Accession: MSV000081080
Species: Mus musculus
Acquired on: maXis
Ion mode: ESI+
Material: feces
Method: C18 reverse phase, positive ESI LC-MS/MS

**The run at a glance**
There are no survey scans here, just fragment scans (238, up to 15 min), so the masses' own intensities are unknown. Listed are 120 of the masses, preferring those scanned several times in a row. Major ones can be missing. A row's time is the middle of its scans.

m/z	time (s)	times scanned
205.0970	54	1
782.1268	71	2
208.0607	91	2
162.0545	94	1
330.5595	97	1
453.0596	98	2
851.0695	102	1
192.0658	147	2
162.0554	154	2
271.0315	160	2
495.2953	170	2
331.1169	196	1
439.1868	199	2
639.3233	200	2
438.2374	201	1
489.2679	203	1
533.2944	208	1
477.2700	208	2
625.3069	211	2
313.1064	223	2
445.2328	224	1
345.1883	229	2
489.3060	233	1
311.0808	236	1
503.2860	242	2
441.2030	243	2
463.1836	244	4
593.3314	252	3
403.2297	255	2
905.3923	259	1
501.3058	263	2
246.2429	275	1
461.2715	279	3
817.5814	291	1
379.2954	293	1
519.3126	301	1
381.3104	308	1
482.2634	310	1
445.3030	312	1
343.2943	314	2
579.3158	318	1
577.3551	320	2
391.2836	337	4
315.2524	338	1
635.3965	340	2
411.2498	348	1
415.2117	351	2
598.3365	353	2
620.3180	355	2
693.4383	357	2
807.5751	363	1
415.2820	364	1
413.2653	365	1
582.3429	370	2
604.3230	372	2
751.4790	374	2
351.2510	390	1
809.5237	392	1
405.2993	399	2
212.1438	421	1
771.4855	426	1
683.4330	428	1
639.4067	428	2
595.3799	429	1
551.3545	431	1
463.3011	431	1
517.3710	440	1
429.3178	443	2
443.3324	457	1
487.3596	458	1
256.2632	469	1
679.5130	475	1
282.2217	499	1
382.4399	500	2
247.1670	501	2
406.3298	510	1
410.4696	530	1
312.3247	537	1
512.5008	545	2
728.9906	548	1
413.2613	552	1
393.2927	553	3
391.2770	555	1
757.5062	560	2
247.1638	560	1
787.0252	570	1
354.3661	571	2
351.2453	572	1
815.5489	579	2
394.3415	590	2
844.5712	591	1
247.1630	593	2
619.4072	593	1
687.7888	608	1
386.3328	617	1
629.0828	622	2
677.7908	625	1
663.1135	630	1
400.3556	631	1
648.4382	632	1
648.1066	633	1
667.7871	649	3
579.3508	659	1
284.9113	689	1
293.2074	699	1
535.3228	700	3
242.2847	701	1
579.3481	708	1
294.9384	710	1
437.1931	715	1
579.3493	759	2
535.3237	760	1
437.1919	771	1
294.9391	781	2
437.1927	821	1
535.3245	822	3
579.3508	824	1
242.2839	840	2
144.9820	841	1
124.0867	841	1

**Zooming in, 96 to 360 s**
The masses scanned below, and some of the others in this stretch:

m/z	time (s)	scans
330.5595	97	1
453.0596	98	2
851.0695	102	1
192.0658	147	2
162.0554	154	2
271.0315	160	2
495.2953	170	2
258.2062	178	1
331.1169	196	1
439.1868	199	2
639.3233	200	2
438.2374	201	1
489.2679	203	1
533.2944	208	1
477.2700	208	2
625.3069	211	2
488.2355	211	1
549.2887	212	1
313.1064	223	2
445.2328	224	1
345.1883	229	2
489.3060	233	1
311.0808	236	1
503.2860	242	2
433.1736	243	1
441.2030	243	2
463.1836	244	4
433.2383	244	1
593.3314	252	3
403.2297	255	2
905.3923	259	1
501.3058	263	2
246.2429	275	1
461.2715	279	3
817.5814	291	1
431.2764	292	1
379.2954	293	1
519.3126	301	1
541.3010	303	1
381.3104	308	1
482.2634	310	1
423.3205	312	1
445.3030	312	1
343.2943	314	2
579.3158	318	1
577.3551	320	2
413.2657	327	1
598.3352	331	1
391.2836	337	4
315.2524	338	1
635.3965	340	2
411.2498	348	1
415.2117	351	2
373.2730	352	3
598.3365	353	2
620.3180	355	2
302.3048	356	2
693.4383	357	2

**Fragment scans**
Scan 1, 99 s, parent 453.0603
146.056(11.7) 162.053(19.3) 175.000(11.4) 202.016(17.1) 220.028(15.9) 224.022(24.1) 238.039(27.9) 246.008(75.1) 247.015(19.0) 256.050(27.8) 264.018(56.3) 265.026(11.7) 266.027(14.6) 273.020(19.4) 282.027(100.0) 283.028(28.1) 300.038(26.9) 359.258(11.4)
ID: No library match. Formula candidates: C18H17N2O10S+ 0.13.

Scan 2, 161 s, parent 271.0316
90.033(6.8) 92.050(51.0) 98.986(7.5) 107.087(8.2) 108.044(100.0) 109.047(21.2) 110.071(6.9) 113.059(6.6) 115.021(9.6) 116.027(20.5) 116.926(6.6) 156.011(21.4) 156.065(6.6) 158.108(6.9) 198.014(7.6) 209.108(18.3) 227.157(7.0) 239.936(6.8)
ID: [M+H]+ of C9H10N4O2S2; best candidate, uncertain: sulfamethizole, Cc1nnc(NS(=O)(=O)c2ccc(N)cc2)s1. Estimated probability 0.58.
Peaks:
- 198.014 = C7H8N3S2+
- 156.011 = C6H6NO2S+
- 116.027 = C3H6N3S+
- 115.021 = C5H7OS+
- 113.059 = C6H9O2+
- 110.071 = C5H8N3+
- 108.044 = C6H6NO+
- 92.050 = C6H6N+
- 90.033 = C6H4N+
Chance of each structure for C9H10N4O2S2 [M+H]+:
- sulfamethizole, Cc1nnc(NS(=O)(=O)c2ccc(N)cc2)s1 0.58
- Sulfamethazole, Cc1nnc(N=S(=O)(O)c2ccc(N)cc2)s1 0.04
- 4-hydrazinyl-N-(1,3-thiazol-2-yl)benzenesulfonamide, NNc1ccc(S(=O)(=O)Nc2nccs2)cc1 0.03
- none of these 0.35

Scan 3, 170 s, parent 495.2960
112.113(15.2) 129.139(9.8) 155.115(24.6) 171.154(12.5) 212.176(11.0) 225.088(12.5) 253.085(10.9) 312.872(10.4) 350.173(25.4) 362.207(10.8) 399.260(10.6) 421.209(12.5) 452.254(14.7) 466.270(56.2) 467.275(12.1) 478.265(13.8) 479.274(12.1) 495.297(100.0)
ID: Likely formula C28H38N4O4 ([M+H]+, ion C28H39N4O4+). A better scan would help confirm this. Estimated probability 0.88.
Peaks:
- 495.297 = precursor
- 466.270 = C27H36N3O4+
- 452.254 = C26H34N3O4+
- 421.209 = C25H29N2O4+
- 362.207 = C19H28N3O4+
- 350.173 = C22H24NO3+
- 253.085 = C16H13O3+
- 225.088 = C10H13N2O4+
- 212.176 = C11H22N3O+
- 129.139 = C7H17N2+
- 112.113 = C7H14N+
Chance of each structure for C28H38N4O4 [M+H]+:
- O=C1CC2NCCCNCCCCN(CCCN1)C(=O)CCc1ccc(O)c(c1)Oc1ccc2cc1 (in silico) 0.11
- O=C1CC2NCCCNCCCCN(CCCN1)C(=O)C(Cc1ccc(O)cc1)c1cc2ccc1O (in silico) 0.03
- none of these 0.86

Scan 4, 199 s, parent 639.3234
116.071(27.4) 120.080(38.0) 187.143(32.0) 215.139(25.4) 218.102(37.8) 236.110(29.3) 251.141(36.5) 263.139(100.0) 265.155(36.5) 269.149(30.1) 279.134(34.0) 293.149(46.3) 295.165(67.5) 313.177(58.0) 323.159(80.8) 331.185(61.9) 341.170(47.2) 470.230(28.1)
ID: Ion formula probably C30H47N4O11+. Estimated probability 0.64.
Peaks:
- 341.170 = C16H25N2O6+
- 323.159 = C16H23N2O5+
- 295.165 = C15H23N2O4+
- 293.149 = C15H21N2O4+
- 279.134 = C14H19N2O4+
- 269.149 = C13H21N2O4+
- 265.155 = C14H21N2O3+
- 263.139 = C14H19N2O3+
- 251.141 = C13H19N2O3+
- 218.102 = C9H16NO5+
- 215.139 = C10H19N2O3+
- 187.143 = C9H19N2O2+
- 120.080 = C8H10N+
- 116.071 = C5H10NO2+
Chance of each structure for C30H46N4O11 [M+H]+:
- CC(C)CC(NC(=O)C(NCC(=O)C(O)C(O)C(O)CO)C(C)O)C(=O)NC(Cc1ccccc1)C(=O)N1CCCC1C(=O)O (in silico) 0.14
- none of these 0.86

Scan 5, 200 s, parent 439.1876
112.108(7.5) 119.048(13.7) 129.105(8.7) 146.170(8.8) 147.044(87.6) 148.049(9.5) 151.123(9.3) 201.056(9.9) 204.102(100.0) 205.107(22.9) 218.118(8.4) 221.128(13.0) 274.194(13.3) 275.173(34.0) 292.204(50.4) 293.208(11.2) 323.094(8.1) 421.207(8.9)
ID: Ion formula probably C24H27N2O6+. A better scan would help confirm this. Estimated probability 0.74.
Peaks:
- 292.204 = C21H26N+
- 221.128 = C12H17N2O2+
- 218.118 = C13H16NO2+
- 204.102 = C12H14NO2+
- 201.056 = C12H9O3+
- 151.123 = C9H15N2+
- 147.044 = C9H7O2+
- 119.048 = C8H7O+

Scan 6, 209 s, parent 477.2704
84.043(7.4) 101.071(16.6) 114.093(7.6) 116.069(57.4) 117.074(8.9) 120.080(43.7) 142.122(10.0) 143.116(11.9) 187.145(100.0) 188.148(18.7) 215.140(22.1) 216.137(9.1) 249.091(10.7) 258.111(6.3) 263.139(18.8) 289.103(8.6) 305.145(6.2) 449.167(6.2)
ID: Ion formula probably C24H37N4O6+. Estimated probability 0.54.
Peaks:
- 305.145 = C11H21N4O6+
- 263.139 = C14H19N2O3+
- 249.091 = C17H13O2+
- 216.137 = C14H18NO+
- 215.140 = C10H19N2O3+
- 187.145 = C9H19N2O2+
- 142.122 = C8H16NO+
- 120.080 = C8H10N+
- 101.071 = C4H9N2O+

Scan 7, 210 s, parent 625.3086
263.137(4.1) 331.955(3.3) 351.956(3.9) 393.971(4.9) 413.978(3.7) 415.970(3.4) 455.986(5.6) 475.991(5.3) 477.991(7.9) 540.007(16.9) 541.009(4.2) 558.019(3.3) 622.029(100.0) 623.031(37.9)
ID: Ion formula probably C29H45N4O11+. A better scan would help confirm this. Much of the strong signal is not assigned to this ion.

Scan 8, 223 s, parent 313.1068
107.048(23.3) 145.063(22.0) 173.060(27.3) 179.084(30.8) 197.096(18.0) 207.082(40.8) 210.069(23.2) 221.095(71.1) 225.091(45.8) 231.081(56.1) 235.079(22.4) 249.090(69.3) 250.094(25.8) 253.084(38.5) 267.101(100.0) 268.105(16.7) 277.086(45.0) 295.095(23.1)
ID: Likely formula C18H16O5 ([M+H]+, ion C18H17O5+). Estimated probability 0.89.
Peaks:
- 295.095 = C18H15O4+
- 277.086 = C18H13O3+
- 267.101 = C17H15O3+
- 253.084 = C16H13O3+
- 249.090 = C17H13O2+
- 231.081 = C17H11O+
- 225.091 = C15H13O2+
- 221.095 = C16H13O+
- 207.082 = C15H11O+
- 197.096 = C14H13O+
- 179.084 = C14H11+
- 173.060 = C11H9O2+
- 107.048 = C7H7O+

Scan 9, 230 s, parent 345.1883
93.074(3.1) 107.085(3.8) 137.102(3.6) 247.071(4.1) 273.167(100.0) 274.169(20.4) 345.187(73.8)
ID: Likely formula C15H30O7 ([M+Na]+, ion C15H30NaO7+). A better scan would help confirm this. Estimated probability 0.91.
Peaks:
- 345.187 = precursor
- 273.167 = C12H26NaO5+
Chance of each structure for C15H30O7 [M+Na]+:
- CC(O)COC(C)COC(C)COC(C)COCCC(=O)O 0.20
- CC(O)COC(C)COC(C)COC(C)COC(C)C(=O)O (in silico) 0.11
- CCCCOCCOCCOCCOCCOCCC(=O)O 0.06
- none of these 0.63

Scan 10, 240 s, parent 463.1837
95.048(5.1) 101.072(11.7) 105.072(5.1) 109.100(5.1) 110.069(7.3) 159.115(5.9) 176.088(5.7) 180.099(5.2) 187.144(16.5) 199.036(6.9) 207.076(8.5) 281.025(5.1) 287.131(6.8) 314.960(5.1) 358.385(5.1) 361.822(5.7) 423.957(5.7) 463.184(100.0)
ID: [M+Na]+ of C24H28N2O6; best candidate, uncertain: Diferuloyl putrescine, COc1cc(C=CC(=O)NCCCCNC(=O)C=Cc2ccc(O)c(OC)c2)ccc1O. Another ion of the same compound would help confirm this. Estimated probability 0.51.
Peaks:
- 463.184 = precursor
- 207.076 = C10H11N2O3+
- 187.144 = C9H19N2O2+
- 180.099 = C8H15NNaO2+
- 101.072 = C4H9N2O+
- 95.048 = C6H7O+

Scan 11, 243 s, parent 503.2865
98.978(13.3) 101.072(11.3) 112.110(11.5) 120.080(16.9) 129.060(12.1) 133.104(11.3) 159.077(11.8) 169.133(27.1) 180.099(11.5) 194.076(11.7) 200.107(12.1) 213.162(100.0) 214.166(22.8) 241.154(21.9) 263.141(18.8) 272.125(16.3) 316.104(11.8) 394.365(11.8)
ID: Ion formula C26H39N4O6+; adduct and structure open. A better scan would help confirm this.

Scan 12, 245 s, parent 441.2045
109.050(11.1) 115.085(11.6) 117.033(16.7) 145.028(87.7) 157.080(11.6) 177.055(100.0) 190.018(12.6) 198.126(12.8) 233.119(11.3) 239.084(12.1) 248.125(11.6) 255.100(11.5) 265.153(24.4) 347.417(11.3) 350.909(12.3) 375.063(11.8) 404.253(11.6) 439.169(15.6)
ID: Comes out with scan 10, and the two masses fit one molecule, C24H28N2O6, as [M+Na]+ there and [M+H]+ here. Likely Diferuloyl putrescine, COc1cc(C=CC(=O)NCCCCNC(=O)C=Cc2ccc(O)c(OC)c2)ccc1O or a close isomer (C24H28N2O6, [M+H]+). Estimated probability 0.76.
Peaks:
- 265.153 = C14H21N2O3+
- 255.100 = C16H15O3+
- 239.084 = C19H11+
- 233.119 = C14H17O3+
- 198.126 = C14H16N+
- 177.055 = C10H9O3+
- 145.028 = C9H5O2+
- 117.033 = C8H5O+
- 109.050 = C3H9O4+
Chance of each structure for C24H28N2O6 [M+H]+:
- Diferuloyl putrescine, COc1cc(C=CC(=O)NCCCCNC(=O)C=Cc2ccc(O)c(OC)c2)ccc1O 0.45
- COc1ccc(C=CC(=O)NCCCCNC(=O)C=Cc2ccc(OC)c(O)c2)cc1O 0.06
- none of these 0.49

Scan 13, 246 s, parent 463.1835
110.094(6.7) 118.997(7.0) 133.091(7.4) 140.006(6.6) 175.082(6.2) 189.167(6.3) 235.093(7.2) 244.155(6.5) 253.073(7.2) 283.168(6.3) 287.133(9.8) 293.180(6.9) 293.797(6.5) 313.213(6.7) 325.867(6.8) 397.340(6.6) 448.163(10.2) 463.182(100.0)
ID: Comes out with scan 12, and the two masses fit one molecule, C24H28N2O6, as [M+H]+ there and [M+Na]+ here. The ion is then C24H28N2NaO6+.

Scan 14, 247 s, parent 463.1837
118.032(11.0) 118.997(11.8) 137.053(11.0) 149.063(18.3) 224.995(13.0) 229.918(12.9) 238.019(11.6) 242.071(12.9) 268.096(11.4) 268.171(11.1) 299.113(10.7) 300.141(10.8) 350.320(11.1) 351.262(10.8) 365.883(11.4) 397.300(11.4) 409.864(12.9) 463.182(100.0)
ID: Appears at about the same time as scan 12, and together they fit one molecule, C24H28N2O6, as [M+H]+ there and [M+Na]+ here. So this ion is probably C24H28N2NaO6+.

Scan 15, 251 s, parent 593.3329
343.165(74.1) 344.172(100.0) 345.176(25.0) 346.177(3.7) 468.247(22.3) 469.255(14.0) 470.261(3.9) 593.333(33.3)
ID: Likely formula C33H44N4O6 ([M+H]+, ion C33H45N4O6+). Estimated probability 0.88.
Peaks:
- 593.333 = precursor
- 469.255 = C28H37O6+
- 468.247 = C26H34N3O5+
- 343.165 = C19H23N2O4+
Chance of each structure for C33H44N4O6 [M+H]+:
- CCC1=C(C)C(=O)NC1CC1=NC(=Cc2[nH]c(CC3NC(=O)C(CC)C3C)c(C)c2CCC(=O)O)C(CCC(=O)O)=C1C (in silico) 0.12
- CCC=C(C)C(Cc1[nH]c(C=C2N=C(CC3NC(=O)C(C)=C3CC)C(C)=C2CCC(=O)O)c(CCC(=O)O)c1C)NC=O 0.04
- none of these 0.84

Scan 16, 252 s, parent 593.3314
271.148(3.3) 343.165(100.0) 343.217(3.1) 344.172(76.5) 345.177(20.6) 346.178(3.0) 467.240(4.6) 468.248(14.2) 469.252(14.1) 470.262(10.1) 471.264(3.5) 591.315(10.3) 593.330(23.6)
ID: Likely formula C33H44N4O6 ([M+H]+, ion C33H45N4O6+). Estimated probability 0.88. Likely class: Tetrapyrroles and derivatives.
Peaks:
- 593.330 = precursor
- 470.262 = C26H36N3O5+
- 469.252 = C30H33N2O3+
- 468.248 = C26H34N3O5+
- 467.240 = C28H35O6+
- 343.165 = C19H23N2O4+
Chance of each structure for C33H44N4O6 [M+H]+:
- CCC1=C(C)C(=O)NC1CC1=NC(=Cc2[nH]c(CC3NC(=O)C(CC)C3C)c(C)c2CCC(=O)O)C(CCC(=O)O)=C1C (in silico) 0.12
- CCC=C(C)C(Cc1[nH]c(C=C2N=C(CC3NC(=O)C(C)=C3CC)C(C)=C2CCC(=O)O)c(CCC(=O)O)c1C)NC=O 0.04
- none of these 0.84

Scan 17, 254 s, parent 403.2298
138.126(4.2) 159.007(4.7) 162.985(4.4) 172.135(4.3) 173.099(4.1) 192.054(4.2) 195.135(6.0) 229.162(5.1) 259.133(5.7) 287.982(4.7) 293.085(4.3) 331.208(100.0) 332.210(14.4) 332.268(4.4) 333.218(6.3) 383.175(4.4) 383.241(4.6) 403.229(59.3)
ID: Likely formula C18H36O8 ([M+Na]+, ion C18H36NaO8+). A better scan would help confirm this. Estimated probability 0.90.
Peaks:
- 403.229 = precursor
- 331.208 = C15H32NaO6+
- 195.135 = C10H20NaO2+
Chance of each structure for C18H36O8 [M+Na]+:
- CCC(C)COCCOCCOCCOCCOCCOCCC(=O)O 0.22
- CC(O)COC(C)COC(C)COC(C)COC(C)COCCC(=O)O 0.21
- CCCCCOCCOCCOCCOCCOCCOCCC(=O)O 0.04
- none of these 0.53

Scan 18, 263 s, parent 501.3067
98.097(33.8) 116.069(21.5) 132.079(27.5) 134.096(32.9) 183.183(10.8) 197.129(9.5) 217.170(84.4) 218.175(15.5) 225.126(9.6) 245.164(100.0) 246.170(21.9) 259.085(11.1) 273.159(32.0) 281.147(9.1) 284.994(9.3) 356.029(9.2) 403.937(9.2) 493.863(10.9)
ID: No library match. No confident formula. Fragments with one fitting formula: 116.069 C5H10NO2+, 98.097 C6H12N+.

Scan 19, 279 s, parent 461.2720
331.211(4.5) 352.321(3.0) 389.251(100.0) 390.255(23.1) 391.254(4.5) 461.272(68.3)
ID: Likely formula C21H42O9 ([M+Na]+, ion C21H42NaO9+). A better scan would help confirm this. Estimated probability 0.91.
Chance of each structure for C21H42O9 [M+Na]+:
- CCCCCCOCCOCCOCCOCCOCCOCCOCCC(=O)O 0.35
- CC(O)COC(C)COC(C)COC(C)COC(C)COC(C)COCCC(=O)O 0.15
- none of these 0.50

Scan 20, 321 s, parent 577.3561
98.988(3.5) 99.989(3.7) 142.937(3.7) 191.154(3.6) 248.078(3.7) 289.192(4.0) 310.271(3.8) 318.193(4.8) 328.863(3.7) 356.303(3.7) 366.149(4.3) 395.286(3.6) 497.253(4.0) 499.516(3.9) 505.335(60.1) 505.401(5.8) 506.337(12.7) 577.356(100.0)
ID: Ion formula probably C40H46N2Na+. Another ion of the same compound would help confirm this.

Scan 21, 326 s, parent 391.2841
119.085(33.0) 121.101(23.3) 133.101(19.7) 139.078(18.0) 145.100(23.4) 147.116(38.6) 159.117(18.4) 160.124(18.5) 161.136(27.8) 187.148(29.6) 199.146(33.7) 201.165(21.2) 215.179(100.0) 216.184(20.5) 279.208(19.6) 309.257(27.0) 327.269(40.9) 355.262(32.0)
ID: Likely formula C24H38O4 ([M+H]+, ion C24H39O4+). Estimated probability 0.78.
Peaks:
- 355.262 = C24H35O2+
- 327.269 = C23H35O+
- 309.257 = C23H33+
- 279.208 = C21H27+
- 215.179 = C16H23+
- 201.165 = C15H21+
- 187.148 = C14H19+
- 159.117 = C12H15+
- 147.116 = C11H15+
- 133.101 = C10H13+
- 121.101 = C9H13+
- 119.085 = C9H11+

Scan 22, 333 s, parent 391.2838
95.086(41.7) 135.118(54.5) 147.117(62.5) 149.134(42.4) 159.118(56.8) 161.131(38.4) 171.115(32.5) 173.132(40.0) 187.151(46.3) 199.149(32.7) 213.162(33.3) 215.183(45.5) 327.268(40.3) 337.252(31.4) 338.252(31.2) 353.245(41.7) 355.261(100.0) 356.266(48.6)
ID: Ion formula C24H39O4+; adduct and structure open.

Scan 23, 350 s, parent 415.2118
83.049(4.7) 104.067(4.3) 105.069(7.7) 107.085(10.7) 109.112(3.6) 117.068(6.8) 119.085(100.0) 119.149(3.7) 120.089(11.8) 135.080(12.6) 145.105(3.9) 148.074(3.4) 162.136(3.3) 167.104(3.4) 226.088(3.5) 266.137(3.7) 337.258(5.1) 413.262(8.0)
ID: Ion formula probably C22H32NaO6+. Estimated probability 0.55.
Peaks:
- 135.080 = C9H11O+
- 119.085 = C9H11+
- 107.085 = C8H11+
- 105.069 = C8H9+
- 83.049 = C5H7O+
Chance of each structure for C22H32O6 [M+Na]+:
- CC(=O)OC1(C)C(OC(=O)C2(C)OC2C)CCC2(C)CC(=O)C(=C(C)C)CC21 0.46
- none of these 0.54

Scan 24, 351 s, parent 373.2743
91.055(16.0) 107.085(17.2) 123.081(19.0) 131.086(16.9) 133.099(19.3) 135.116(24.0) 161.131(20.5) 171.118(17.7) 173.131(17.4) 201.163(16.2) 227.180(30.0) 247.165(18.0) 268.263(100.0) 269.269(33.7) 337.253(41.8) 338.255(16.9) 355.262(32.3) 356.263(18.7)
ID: Ion formula C24H37O3+; adduct and structure open. Estimated probability 0.99.
Peaks:
- 355.262 = C24H35O2+
- 337.253 = C24H33O+
- 227.180 = C17H23+
- 201.163 = C15H21+
- 173.131 = C13H17+
- 171.118 = C13H15+
- 135.116 = C10H15+
- 131.086 = C10H11+
- 123.081 = C8H11O+
- 107.085 = C8H11+
- 91.055 = C7H7+

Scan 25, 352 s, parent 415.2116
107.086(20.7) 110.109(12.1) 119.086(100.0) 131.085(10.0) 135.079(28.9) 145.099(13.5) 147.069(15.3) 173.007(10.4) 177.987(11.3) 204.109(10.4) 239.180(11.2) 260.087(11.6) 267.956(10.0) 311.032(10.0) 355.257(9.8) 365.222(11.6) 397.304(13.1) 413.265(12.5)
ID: Ion formula probably C24H31O6+. Estimated probability 0.87.
Peaks:
- 239.180 = C18H23+
- 173.007 = C6H5O6+
- 135.079 = C9H11O+
- 131.085 = C10H11+
- 119.086 = C9H11+
- 107.086 = C8H11+
Chance of each structure for C24H30O6 [M+H]+:
- Dimethyldibenzylidene sorbitol, Cc1ccc(C2OC3COC(c4ccc(C)c(C)c4)OC3C(C(O)CO)O2)cc1C 0.10
- none of these 0.90

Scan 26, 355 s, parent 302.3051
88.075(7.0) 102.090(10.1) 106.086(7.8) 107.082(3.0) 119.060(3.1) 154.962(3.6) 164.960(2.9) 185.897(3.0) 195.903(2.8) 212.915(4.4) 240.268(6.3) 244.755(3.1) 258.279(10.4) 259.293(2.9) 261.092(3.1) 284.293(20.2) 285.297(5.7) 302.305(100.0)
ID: Ion formula C18H40NO2+; adduct and structure open.

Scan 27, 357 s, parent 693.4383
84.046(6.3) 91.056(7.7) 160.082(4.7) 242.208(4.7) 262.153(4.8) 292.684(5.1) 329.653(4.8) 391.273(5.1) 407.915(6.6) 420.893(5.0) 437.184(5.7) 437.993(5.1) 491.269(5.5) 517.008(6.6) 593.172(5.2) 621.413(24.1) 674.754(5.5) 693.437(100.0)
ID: Ion formula probably C33H66NaO13+. Another ion of the same compound would help confirm this.

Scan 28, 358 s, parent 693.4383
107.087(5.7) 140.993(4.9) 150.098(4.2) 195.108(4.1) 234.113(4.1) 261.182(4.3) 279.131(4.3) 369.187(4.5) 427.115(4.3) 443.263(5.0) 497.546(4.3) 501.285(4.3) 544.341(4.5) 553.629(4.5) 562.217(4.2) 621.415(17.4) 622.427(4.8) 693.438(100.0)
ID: Ion formula probably C33H66NaO13+. Another ion of the same compound would help confirm this.

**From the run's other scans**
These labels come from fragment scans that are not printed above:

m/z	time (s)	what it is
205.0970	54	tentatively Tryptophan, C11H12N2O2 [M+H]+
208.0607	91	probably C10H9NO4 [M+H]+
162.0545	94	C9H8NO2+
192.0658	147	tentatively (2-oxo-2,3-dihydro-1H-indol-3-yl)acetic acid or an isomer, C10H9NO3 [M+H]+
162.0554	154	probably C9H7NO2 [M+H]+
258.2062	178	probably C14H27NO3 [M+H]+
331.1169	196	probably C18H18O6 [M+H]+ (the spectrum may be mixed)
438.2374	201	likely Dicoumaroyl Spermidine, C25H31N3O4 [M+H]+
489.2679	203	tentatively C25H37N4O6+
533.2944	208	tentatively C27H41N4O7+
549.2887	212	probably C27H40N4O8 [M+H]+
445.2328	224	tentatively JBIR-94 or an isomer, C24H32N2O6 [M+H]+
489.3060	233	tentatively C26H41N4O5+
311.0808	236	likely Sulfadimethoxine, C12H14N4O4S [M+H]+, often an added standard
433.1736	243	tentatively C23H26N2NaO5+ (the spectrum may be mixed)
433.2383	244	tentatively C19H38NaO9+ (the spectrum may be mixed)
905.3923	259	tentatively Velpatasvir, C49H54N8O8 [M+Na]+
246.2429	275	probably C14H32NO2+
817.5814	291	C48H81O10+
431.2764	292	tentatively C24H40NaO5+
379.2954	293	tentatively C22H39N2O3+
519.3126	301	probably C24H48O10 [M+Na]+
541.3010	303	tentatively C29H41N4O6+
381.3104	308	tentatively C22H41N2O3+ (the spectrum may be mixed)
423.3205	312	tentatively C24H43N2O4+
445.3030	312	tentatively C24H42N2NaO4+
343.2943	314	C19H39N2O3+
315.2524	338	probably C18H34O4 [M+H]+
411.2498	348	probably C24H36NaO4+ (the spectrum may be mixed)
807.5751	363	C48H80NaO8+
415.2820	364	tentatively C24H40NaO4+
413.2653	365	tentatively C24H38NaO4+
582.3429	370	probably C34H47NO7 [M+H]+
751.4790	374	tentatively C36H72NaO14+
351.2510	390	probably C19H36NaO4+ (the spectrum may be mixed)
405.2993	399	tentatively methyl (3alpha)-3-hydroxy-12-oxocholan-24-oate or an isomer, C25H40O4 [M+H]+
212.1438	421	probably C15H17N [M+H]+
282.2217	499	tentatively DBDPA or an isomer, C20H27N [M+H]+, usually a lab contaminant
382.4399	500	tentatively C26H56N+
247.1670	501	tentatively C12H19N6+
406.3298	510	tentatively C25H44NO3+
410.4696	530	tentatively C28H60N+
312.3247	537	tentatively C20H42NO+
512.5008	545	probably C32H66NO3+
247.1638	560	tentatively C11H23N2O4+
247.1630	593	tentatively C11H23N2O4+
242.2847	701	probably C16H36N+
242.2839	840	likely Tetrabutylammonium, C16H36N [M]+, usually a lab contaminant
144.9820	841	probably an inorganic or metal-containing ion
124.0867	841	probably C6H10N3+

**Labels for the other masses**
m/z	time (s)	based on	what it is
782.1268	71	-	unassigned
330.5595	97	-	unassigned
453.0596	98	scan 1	unassigned
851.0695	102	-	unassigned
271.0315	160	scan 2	tentatively sulfamethizole, C9H10N4O2S2 [M+H]+, often an added standard
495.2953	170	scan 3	probably C28H38N4O4 [M+H]+
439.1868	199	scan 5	tentatively C24H27N2O6+
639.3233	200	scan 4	tentatively C30H47N4O11+
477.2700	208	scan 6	tentatively C24H37N4O6+
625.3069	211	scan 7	tentatively C29H45N4O11+ (the spectrum may be mixed)
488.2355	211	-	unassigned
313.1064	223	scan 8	probably C18H16O5 [M+H]+
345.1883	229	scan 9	probably C15H30O7 [M+Na]+
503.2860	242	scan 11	probably C26H39N4O6+
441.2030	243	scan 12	likely Diferuloyl putrescine or an isomer, C24H28N2O6 [M+H]+
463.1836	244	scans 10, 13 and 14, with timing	probably [M+Na]+ of the molecule that gives 441.2030 (likely Diferuloyl putrescine or an isomer)
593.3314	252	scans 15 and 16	probably C33H44N4O6 [M+H]+
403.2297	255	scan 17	probably C18H36O8 [M+Na]+
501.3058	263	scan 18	unassigned
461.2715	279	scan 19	probably C21H42O9 [M+Na]+
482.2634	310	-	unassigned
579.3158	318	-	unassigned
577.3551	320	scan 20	tentatively C40H46N2Na+
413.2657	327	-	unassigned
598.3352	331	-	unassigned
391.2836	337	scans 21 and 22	probably C24H38O4 [M+H]+
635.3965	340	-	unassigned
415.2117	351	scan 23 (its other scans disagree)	tentatively C22H32NaO6+
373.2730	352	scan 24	C24H37O3+
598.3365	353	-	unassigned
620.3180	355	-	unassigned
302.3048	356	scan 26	probably C18H40NO2+
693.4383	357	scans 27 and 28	tentatively C33H66NaO13+
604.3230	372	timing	probably [M+Na]+ of the molecule that gives 582.3429 (C34H47NO7)
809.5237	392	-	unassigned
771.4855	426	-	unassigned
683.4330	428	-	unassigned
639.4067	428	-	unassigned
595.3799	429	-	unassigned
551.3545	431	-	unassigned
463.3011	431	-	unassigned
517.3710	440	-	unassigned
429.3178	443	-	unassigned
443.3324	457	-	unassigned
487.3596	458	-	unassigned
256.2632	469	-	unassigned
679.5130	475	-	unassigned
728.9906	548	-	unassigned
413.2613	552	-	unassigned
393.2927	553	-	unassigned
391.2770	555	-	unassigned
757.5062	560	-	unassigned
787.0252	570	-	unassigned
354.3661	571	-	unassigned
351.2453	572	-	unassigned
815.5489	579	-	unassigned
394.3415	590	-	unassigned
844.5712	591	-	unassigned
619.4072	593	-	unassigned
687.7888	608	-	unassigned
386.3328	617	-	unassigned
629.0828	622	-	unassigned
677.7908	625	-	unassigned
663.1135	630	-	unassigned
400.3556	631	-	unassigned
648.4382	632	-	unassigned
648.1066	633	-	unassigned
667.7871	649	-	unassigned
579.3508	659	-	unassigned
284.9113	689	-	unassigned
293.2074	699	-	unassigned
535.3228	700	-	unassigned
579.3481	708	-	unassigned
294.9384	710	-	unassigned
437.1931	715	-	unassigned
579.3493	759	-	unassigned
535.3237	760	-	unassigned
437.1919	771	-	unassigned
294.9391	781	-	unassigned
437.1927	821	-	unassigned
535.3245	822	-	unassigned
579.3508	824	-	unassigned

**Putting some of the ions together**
- At 243 s, 2 masses probably come from one molecule, likely Diferuloyl putrescine or an isomer (C24H28N2O6): 441.2030 [M+H]+ and 463.1836 [M+Na]+.
- At 370 s, 2 masses probably come from one molecule, C34H47NO7: 582.3429 [M+H]+ and 604.3230 [M+Na]+.